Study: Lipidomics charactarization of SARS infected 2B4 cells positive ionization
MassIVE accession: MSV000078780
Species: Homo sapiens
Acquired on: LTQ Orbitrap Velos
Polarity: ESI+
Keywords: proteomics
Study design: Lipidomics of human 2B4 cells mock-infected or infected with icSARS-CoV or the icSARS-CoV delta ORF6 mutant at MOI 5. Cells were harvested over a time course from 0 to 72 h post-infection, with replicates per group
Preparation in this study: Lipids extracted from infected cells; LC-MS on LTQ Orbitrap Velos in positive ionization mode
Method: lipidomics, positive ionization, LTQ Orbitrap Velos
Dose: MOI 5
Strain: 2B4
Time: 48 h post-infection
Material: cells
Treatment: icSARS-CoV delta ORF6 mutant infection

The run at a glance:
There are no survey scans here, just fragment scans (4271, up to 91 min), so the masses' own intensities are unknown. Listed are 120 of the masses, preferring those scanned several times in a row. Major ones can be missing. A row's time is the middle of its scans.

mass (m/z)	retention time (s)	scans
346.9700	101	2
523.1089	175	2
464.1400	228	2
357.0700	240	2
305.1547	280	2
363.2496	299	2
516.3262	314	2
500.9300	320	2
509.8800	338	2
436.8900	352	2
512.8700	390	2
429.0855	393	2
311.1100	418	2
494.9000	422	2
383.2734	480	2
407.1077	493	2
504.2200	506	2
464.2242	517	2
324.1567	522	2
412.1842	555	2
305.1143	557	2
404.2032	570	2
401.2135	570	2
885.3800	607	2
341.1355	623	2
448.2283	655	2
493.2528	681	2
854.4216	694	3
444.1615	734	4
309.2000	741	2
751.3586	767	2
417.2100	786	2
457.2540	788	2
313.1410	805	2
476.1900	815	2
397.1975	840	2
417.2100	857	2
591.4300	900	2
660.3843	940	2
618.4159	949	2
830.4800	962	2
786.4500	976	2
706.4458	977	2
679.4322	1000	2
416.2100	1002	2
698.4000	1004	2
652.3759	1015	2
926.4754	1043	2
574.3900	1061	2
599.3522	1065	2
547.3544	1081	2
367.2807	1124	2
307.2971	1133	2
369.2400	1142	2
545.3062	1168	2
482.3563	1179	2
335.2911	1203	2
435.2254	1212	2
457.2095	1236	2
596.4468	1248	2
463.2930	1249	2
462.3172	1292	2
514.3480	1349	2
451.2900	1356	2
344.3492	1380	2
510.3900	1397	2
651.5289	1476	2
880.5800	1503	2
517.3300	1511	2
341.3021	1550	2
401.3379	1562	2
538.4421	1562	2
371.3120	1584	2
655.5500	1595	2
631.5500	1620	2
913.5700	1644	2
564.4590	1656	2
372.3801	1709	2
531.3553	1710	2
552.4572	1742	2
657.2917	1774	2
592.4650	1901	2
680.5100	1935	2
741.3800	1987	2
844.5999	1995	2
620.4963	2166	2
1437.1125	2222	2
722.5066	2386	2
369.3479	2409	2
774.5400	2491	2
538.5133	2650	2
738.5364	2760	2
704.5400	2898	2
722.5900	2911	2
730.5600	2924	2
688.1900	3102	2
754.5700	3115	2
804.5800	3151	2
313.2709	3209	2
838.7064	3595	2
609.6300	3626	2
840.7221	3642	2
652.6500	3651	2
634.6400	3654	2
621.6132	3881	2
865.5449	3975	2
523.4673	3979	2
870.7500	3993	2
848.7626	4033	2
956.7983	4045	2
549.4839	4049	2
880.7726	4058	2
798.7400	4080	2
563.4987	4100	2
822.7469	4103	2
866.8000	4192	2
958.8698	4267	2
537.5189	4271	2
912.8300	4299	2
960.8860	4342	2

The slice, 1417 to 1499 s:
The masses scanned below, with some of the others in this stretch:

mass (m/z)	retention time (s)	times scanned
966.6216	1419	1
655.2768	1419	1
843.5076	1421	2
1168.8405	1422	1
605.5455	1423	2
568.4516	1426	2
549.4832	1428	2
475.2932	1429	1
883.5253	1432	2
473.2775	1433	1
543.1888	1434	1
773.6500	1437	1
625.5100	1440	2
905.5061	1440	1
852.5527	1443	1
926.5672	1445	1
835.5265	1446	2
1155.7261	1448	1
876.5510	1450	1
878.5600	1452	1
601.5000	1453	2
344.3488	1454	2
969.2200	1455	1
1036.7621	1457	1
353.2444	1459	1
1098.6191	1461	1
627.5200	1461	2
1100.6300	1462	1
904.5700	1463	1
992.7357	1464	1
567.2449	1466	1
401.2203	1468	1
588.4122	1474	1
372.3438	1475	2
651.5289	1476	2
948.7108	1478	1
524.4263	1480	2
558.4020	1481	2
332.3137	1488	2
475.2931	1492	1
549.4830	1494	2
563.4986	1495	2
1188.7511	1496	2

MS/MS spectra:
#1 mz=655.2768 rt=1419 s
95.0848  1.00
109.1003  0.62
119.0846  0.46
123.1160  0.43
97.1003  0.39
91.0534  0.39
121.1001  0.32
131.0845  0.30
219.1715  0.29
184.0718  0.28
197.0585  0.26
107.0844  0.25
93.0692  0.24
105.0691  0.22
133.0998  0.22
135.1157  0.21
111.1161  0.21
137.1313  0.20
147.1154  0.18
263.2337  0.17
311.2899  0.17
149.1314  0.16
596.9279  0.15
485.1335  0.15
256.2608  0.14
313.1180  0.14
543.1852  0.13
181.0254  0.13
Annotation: Tentative formulas, best first: C28H47O17+, score 0.38. By mass alone: 149.1314 C11H17+, 147.1154 C11H15+, 137.1313 C10H17+, 135.1157 C10H15+, 133.0998 C10H13+, 131.0845 C10H11+, 123.1160 C9H15+, 121.1001 C9H13+, 119.0846 C9H11+, 111.1161 C8H15+, 109.1003 C8H13+, 107.0844 C8H11+, 105.0691 C8H9+, 97.1003 C7H13+, 95.0848 C7H11+, 93.0692 C7H9+, 91.0534 C7H7+. Possible markers: 91.0534 (benzyl or tropylium).

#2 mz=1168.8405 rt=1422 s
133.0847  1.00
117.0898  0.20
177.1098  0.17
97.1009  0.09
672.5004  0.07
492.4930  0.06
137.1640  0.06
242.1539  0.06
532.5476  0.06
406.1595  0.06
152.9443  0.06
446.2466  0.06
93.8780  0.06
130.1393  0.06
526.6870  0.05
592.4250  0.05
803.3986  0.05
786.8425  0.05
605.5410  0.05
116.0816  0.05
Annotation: By mass alone: 133.0847 C6H13O3+, 117.0898 C6H13O2+, 97.1009 C7H13+. Possible markers: 133.0847 (polyethylene glycol unit).

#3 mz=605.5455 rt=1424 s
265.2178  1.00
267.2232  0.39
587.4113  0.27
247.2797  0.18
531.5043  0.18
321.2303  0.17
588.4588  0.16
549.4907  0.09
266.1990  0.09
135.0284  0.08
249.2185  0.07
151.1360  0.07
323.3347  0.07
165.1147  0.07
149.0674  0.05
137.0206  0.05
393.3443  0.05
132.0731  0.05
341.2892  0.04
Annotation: The ion is C39H73O4+. This scan alone may not settle the call.

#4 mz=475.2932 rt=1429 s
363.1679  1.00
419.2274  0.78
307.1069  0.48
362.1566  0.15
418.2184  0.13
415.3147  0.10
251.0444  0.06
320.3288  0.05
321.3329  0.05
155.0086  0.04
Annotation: Likely formula C28H43O4P ([M+H]+, ion C28H44O4P+). This scan alone may not settle the call. Estimated probability 0.83.
Peaks:
363.1679 C20H28O4P+
307.1069 C16H20O4P+
251.0444 C12H12O4P+
Chance of each structure for C28H43O4P [M+H]+:
bis(2,4-ditert-butylphenyl) hydrogen phosphate, CC(C)(C)c1ccc(OP(=O)(O)Oc2ccc(C(C)(C)C)cc2C(C)(C)C)c(C(C)(C)C)c1: 0.34
bis(3,5-ditert-butyl-4-hydroxyphenyl)phosphinic acid, CC(C)(C)c1cc(P(=O)(O)c2cc(C(C)(C)C)c(O)c(C(C)(C)C)c2)cc(C(C)(C)C)c1O: 0.04
CC(C)(C)c1cc(-c2cc(C(C)(C)C)cc(C(C)(C)C)c2OP(O)O)c(O)c(C(C)(C)C)c1: 0.03
bis(3,5-ditert-butylphenyl) hydrogen phosphate, CC(C)(C)c1cc(OP(=O)(O)Oc2cc(C(C)(C)C)cc(C(C)(C)C)c2)cc(C(C)(C)C)c1: 0.03
not listed: 0.56

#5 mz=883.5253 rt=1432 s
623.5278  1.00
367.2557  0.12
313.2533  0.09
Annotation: Probably PI 38:6, C47H79O13P, as [M+H]+. This scan alone may not settle the call. Estimated probability 0.90.

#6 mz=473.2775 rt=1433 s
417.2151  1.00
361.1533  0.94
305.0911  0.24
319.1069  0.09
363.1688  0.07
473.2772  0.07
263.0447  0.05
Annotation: Likely formula C28H41O4P ([M+H]+, ion C28H42O4P+). This scan alone may not settle the call. Estimated probability 0.74.
Peaks:
473.2772 precursor
417.2151 C24H34O4P+ (C4H8 lost)
363.1688 C20H28O4P+
361.1533 C20H26O4P+
319.1069 C17H20O4P+
305.0911 C16H18O4P+
263.0447 C13H12O4P+
Chance of each structure for C28H41O4P [M+H]+:
CC(C)(C)c1cc2c(c(C(C)(C)C)c1)OP(=O)(O)Oc1c-2cc(C(C)(C)C)cc1C(C)(C)C: 0.35
not listed: 0.65

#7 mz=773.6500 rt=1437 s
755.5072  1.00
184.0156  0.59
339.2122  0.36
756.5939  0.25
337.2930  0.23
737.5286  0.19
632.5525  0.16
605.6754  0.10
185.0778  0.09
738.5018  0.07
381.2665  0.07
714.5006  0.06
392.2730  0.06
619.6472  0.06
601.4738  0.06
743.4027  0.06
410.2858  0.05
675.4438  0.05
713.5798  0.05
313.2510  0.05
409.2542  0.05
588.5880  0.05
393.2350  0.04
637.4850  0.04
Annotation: Best ion formula, uncertain: C44H90N2O6P+. This scan alone may not settle the call.

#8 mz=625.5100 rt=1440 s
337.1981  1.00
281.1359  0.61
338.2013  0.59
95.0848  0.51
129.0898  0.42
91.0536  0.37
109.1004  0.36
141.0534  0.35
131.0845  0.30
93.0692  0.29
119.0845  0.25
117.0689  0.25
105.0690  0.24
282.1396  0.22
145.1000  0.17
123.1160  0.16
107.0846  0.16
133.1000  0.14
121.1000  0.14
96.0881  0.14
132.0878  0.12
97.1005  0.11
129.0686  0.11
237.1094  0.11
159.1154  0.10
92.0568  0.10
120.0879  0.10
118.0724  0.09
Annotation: Tentative formulas, best first: C36H69N2O6+, score 0.54. If C36H69N2O6+: assigned ions: 337.1981 C19H29O5+, 281.1359 C15H21O5+, 237.1094 C13H17O4+, 159.1154 C12H15+, 145.1000 C11H13+, 141.0534 C7H9O3+, 133.1000 C10H13+, 131.0845 C10H11+, 129.0898 C7H13O2+, 129.0686 C10H9+, 123.1160 C9H15+, 121.1000 C9H13+, 119.0845 C9H11+, 117.0689 C9H9+, 109.1004 C8H13+, 107.0846 C8H11+, 105.0690 C8H9+, 97.1005 C7H13+, 95.0848 C7H11+, 93.0692 C7H9+, 91.0536 C7H7+.

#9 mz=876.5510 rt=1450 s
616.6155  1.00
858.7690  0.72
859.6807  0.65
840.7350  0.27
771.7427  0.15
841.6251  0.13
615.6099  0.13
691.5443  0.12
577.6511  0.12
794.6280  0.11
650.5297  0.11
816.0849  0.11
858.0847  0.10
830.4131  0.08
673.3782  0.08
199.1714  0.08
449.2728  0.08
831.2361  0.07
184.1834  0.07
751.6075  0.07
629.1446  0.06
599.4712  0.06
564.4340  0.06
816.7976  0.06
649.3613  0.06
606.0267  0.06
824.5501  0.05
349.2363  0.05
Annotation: Best ion formula, uncertain: C45H83NO13P+. This ion alone may not settle the call. Some main peaks are unassigned, so the spectrum may be mixed.

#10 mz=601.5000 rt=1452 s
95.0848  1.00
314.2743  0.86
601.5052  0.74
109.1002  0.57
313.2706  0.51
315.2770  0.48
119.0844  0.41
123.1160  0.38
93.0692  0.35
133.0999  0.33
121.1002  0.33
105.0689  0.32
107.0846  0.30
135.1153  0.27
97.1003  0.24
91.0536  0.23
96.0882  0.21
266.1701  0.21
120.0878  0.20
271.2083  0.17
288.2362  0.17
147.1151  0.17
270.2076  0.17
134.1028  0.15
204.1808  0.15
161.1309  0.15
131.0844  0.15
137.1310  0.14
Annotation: By mass alone: 161.1309 C12H17+, 147.1151 C11H15+, 137.1310 C10H17+, 135.1153 C10H15+, 133.0999 C10H13+, 131.0844 C10H11+, 123.1160 C9H15+, 121.1002 C9H13+, 119.0844 C9H11+, 109.1002 C8H13+, 107.0846 C8H11+, 105.0689 C8H9+, 97.1003 C7H13+, 95.0848 C7H11+, 93.0692 C7H9+, 91.0536 C7H7+. Possible markers: 91.0536 (benzyl or tropylium).

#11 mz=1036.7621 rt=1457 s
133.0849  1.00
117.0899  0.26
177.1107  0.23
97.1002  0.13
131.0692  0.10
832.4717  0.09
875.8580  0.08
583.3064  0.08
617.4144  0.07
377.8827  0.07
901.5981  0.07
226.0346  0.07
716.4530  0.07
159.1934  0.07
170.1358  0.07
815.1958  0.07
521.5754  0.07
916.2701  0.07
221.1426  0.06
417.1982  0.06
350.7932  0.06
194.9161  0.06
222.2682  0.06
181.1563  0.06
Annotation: By mass alone: 133.0849 C6H13O3+, 131.0692 C6H11O3+, 117.0899 C6H13O2+, 97.1002 C7H13+. Possible markers: 133.0849 (polyethylene glycol unit).

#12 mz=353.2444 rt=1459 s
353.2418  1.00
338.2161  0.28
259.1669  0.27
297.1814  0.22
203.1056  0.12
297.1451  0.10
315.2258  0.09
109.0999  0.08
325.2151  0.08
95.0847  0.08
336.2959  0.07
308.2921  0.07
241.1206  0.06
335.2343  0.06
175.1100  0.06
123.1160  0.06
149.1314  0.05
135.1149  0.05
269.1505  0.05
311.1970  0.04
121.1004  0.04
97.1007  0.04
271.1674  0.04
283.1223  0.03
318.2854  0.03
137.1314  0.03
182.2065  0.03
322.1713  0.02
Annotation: Precursor loses H2O to 335.2343, C3H6 to 311.1970, C4H8 to 297.1814. By mass alone: 149.1314 C11H17+, 137.1314 C10H17+, 123.1160 C9H15+, 121.1004 C9H13+, 109.0999 C8H13+, 97.1007 C7H13+, 95.0847 C7H11+.

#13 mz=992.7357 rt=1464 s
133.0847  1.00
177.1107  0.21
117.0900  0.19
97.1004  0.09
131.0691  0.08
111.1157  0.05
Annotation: Likely formula C50H102O17 ([M+NH4]+, ion C50H106NO17+). Estimated probability 0.90.
Peaks:
177.1107 C8H17O4+
133.0847 C6H13O3+
131.0691 C6H11O3+
117.0900 C6H13O2+
111.1157 C8H15+
97.1004 C7H13+
Chance of each structure for C50H102O17 [M+NH4]+:
CCCCCCCCCCCCCCCCCCOCCOCCOCCOCCOCCOCCOCCOCCOCCOCCOCCOCCOCCOCCOCCOCCO: 0.50
CC(C)CCCCCCCCCCCCCCCOCCOCCOCCOCCOCCOCCOCCOCCOCCOCCOCCOCCOCCOCCOCCOCCO: 0.05
not listed: 0.45

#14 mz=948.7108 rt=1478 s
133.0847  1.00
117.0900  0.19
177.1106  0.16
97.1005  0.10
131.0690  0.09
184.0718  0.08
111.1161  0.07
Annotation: [M+NH4]+ of C48H98O16; a weak lead is CCCCCCCCCCCCCCCCCCOCCOCCOCCOCCOCCOCCOCCOCCOCCOCCOCCOCCOCCOCCOCCO or something close to it. Estimated probability 0.60. Likely class: Organooxygen compounds.
Peaks:
177.1106 C8H17O4+
133.0847 C6H13O3+
131.0690 C6H11O3+
117.0900 C6H13O2+
111.1161 C8H15+
97.1005 C7H13+

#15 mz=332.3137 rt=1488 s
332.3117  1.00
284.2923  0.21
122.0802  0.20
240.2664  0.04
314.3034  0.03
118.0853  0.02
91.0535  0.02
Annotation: Best ion formula, uncertain: C19H42NO3+. Estimated probability 0.62.
Peaks:
332.3117 precursor
314.3034 C19H40NO2+ (H2O lost)
284.2923 C18H38NO+ (CH4O2 lost)
240.2664 C16H34N+ (C3H8O3 lost)
122.0802 C4H12NO3+
118.0853 C5H12NO2+
91.0535 C7H7+

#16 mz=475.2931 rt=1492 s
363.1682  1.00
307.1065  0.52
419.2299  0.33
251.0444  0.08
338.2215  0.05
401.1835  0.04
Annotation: Likely formula C28H43O4P ([M+H]+, ion C28H44O4P+). Estimated probability 0.98.
Peaks:
419.2299 C24H36O4P+ (C4H8 lost)
363.1682 C20H28O4P+
307.1065 C16H20O4P+
251.0444 C12H12O4P+
Chance of each structure for C28H43O4P [M+H]+:
bis(2,4-ditert-butylphenyl) hydrogen phosphate, CC(C)(C)c1ccc(OP(=O)(O)Oc2ccc(C(C)(C)C)cc2C(C)(C)C)c(C(C)(C)C)c1: 0.35
not listed: 0.65

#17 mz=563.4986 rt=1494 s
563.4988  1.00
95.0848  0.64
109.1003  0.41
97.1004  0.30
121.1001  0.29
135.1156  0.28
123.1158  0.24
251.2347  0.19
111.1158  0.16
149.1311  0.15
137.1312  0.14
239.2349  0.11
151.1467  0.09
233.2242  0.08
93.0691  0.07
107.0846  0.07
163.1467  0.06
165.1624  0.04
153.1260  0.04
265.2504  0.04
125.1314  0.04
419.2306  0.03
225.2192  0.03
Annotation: The ion is C36H67O4+. Estimated probability 0.99.
Peaks:
563.4988 precursor
265.2504 C18H33O+
251.2347 C17H31O+
239.2349 C16H31O+
233.2242 C17H29+
225.2192 C15H29O+
165.1624 C12H21+
163.1467 C12H19+
153.1260 C10H17O+
151.1467 C11H19+
149.1311 C11H17+
137.1312 C10H17+
135.1156 C10H15+
125.1314 C9H17+
123.1158 C9H15+
121.1001 C9H13+
111.1158 C8H15+
109.1003 C8H13+
107.0846 C8H11+
97.1004 C7H13+
95.0848 C7H11+
93.0691 C7H9+

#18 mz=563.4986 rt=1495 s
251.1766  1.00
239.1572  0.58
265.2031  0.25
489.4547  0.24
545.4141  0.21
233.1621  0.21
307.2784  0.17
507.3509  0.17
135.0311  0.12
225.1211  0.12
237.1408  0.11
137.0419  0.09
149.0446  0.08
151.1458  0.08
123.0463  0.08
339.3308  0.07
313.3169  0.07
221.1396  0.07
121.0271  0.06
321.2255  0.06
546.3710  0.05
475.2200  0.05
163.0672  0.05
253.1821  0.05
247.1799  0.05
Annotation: The ion is C36H67O4+. This scan alone may not settle the call.

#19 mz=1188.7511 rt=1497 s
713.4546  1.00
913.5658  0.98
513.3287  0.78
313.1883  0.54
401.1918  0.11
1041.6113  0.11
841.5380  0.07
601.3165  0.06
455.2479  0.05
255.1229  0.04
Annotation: Best ion formula, uncertain: C63H106N5O16+. This scan alone may not settle the call. Estimated probability 0.73.
Peaks:
913.5658 C46H81N4O14+
513.3287 C30H45N2O5+
401.1918 C23H29O6+
313.1883 C19H25N2O2+

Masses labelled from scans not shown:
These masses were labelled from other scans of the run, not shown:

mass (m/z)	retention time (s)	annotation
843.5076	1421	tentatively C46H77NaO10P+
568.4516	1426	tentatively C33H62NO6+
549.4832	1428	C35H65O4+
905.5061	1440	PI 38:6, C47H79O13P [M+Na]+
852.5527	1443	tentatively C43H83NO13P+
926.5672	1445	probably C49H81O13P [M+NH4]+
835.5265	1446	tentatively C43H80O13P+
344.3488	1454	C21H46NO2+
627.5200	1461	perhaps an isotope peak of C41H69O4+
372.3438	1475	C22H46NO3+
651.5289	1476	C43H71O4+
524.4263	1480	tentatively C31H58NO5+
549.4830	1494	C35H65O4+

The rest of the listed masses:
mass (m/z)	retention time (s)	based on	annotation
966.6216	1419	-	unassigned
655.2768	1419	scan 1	unassigned
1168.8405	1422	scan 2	unassigned
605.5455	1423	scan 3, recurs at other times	probably C39H73O4+ (perhaps background, or a peak's tail)
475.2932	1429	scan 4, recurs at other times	probably C28H43O4P [M+H]+ (perhaps background, or a peak's tail)
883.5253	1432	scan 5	likely PI 38:6, C47H79O13P [M+H]+
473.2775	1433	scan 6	probably C28H41O4P [M+H]+
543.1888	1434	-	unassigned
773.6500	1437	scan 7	tentatively C44H90N2O6P+
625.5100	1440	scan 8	unassigned
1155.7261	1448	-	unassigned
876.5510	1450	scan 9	tentatively C45H83NO13P+ (the spectrum may be mixed)
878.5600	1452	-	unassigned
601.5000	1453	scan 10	unassigned
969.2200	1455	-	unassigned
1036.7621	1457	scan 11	unassigned
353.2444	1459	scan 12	unassigned
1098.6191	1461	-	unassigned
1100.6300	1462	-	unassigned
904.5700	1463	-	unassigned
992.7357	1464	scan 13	probably C50H102O17 [M+NH4]+
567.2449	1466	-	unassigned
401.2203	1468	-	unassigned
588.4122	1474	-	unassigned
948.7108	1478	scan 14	tentatively CCCCCCCCCCCCCCCCCCOCCOCCOCCOCCOCCOCCOCCOCCOCCOCCOCCOCCOCCOCCOCCO or an isomer, C48H98O16 [M+NH4]+, usually a lab contaminant
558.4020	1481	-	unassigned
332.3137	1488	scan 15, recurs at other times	tentatively C19H42NO3+ (perhaps background, or a peak's tail)
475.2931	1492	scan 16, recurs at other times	probably C28H43O4P [M+H]+ (perhaps background, or a peak's tail)
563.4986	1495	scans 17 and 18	C36H67O4+
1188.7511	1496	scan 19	tentatively C63H106N5O16+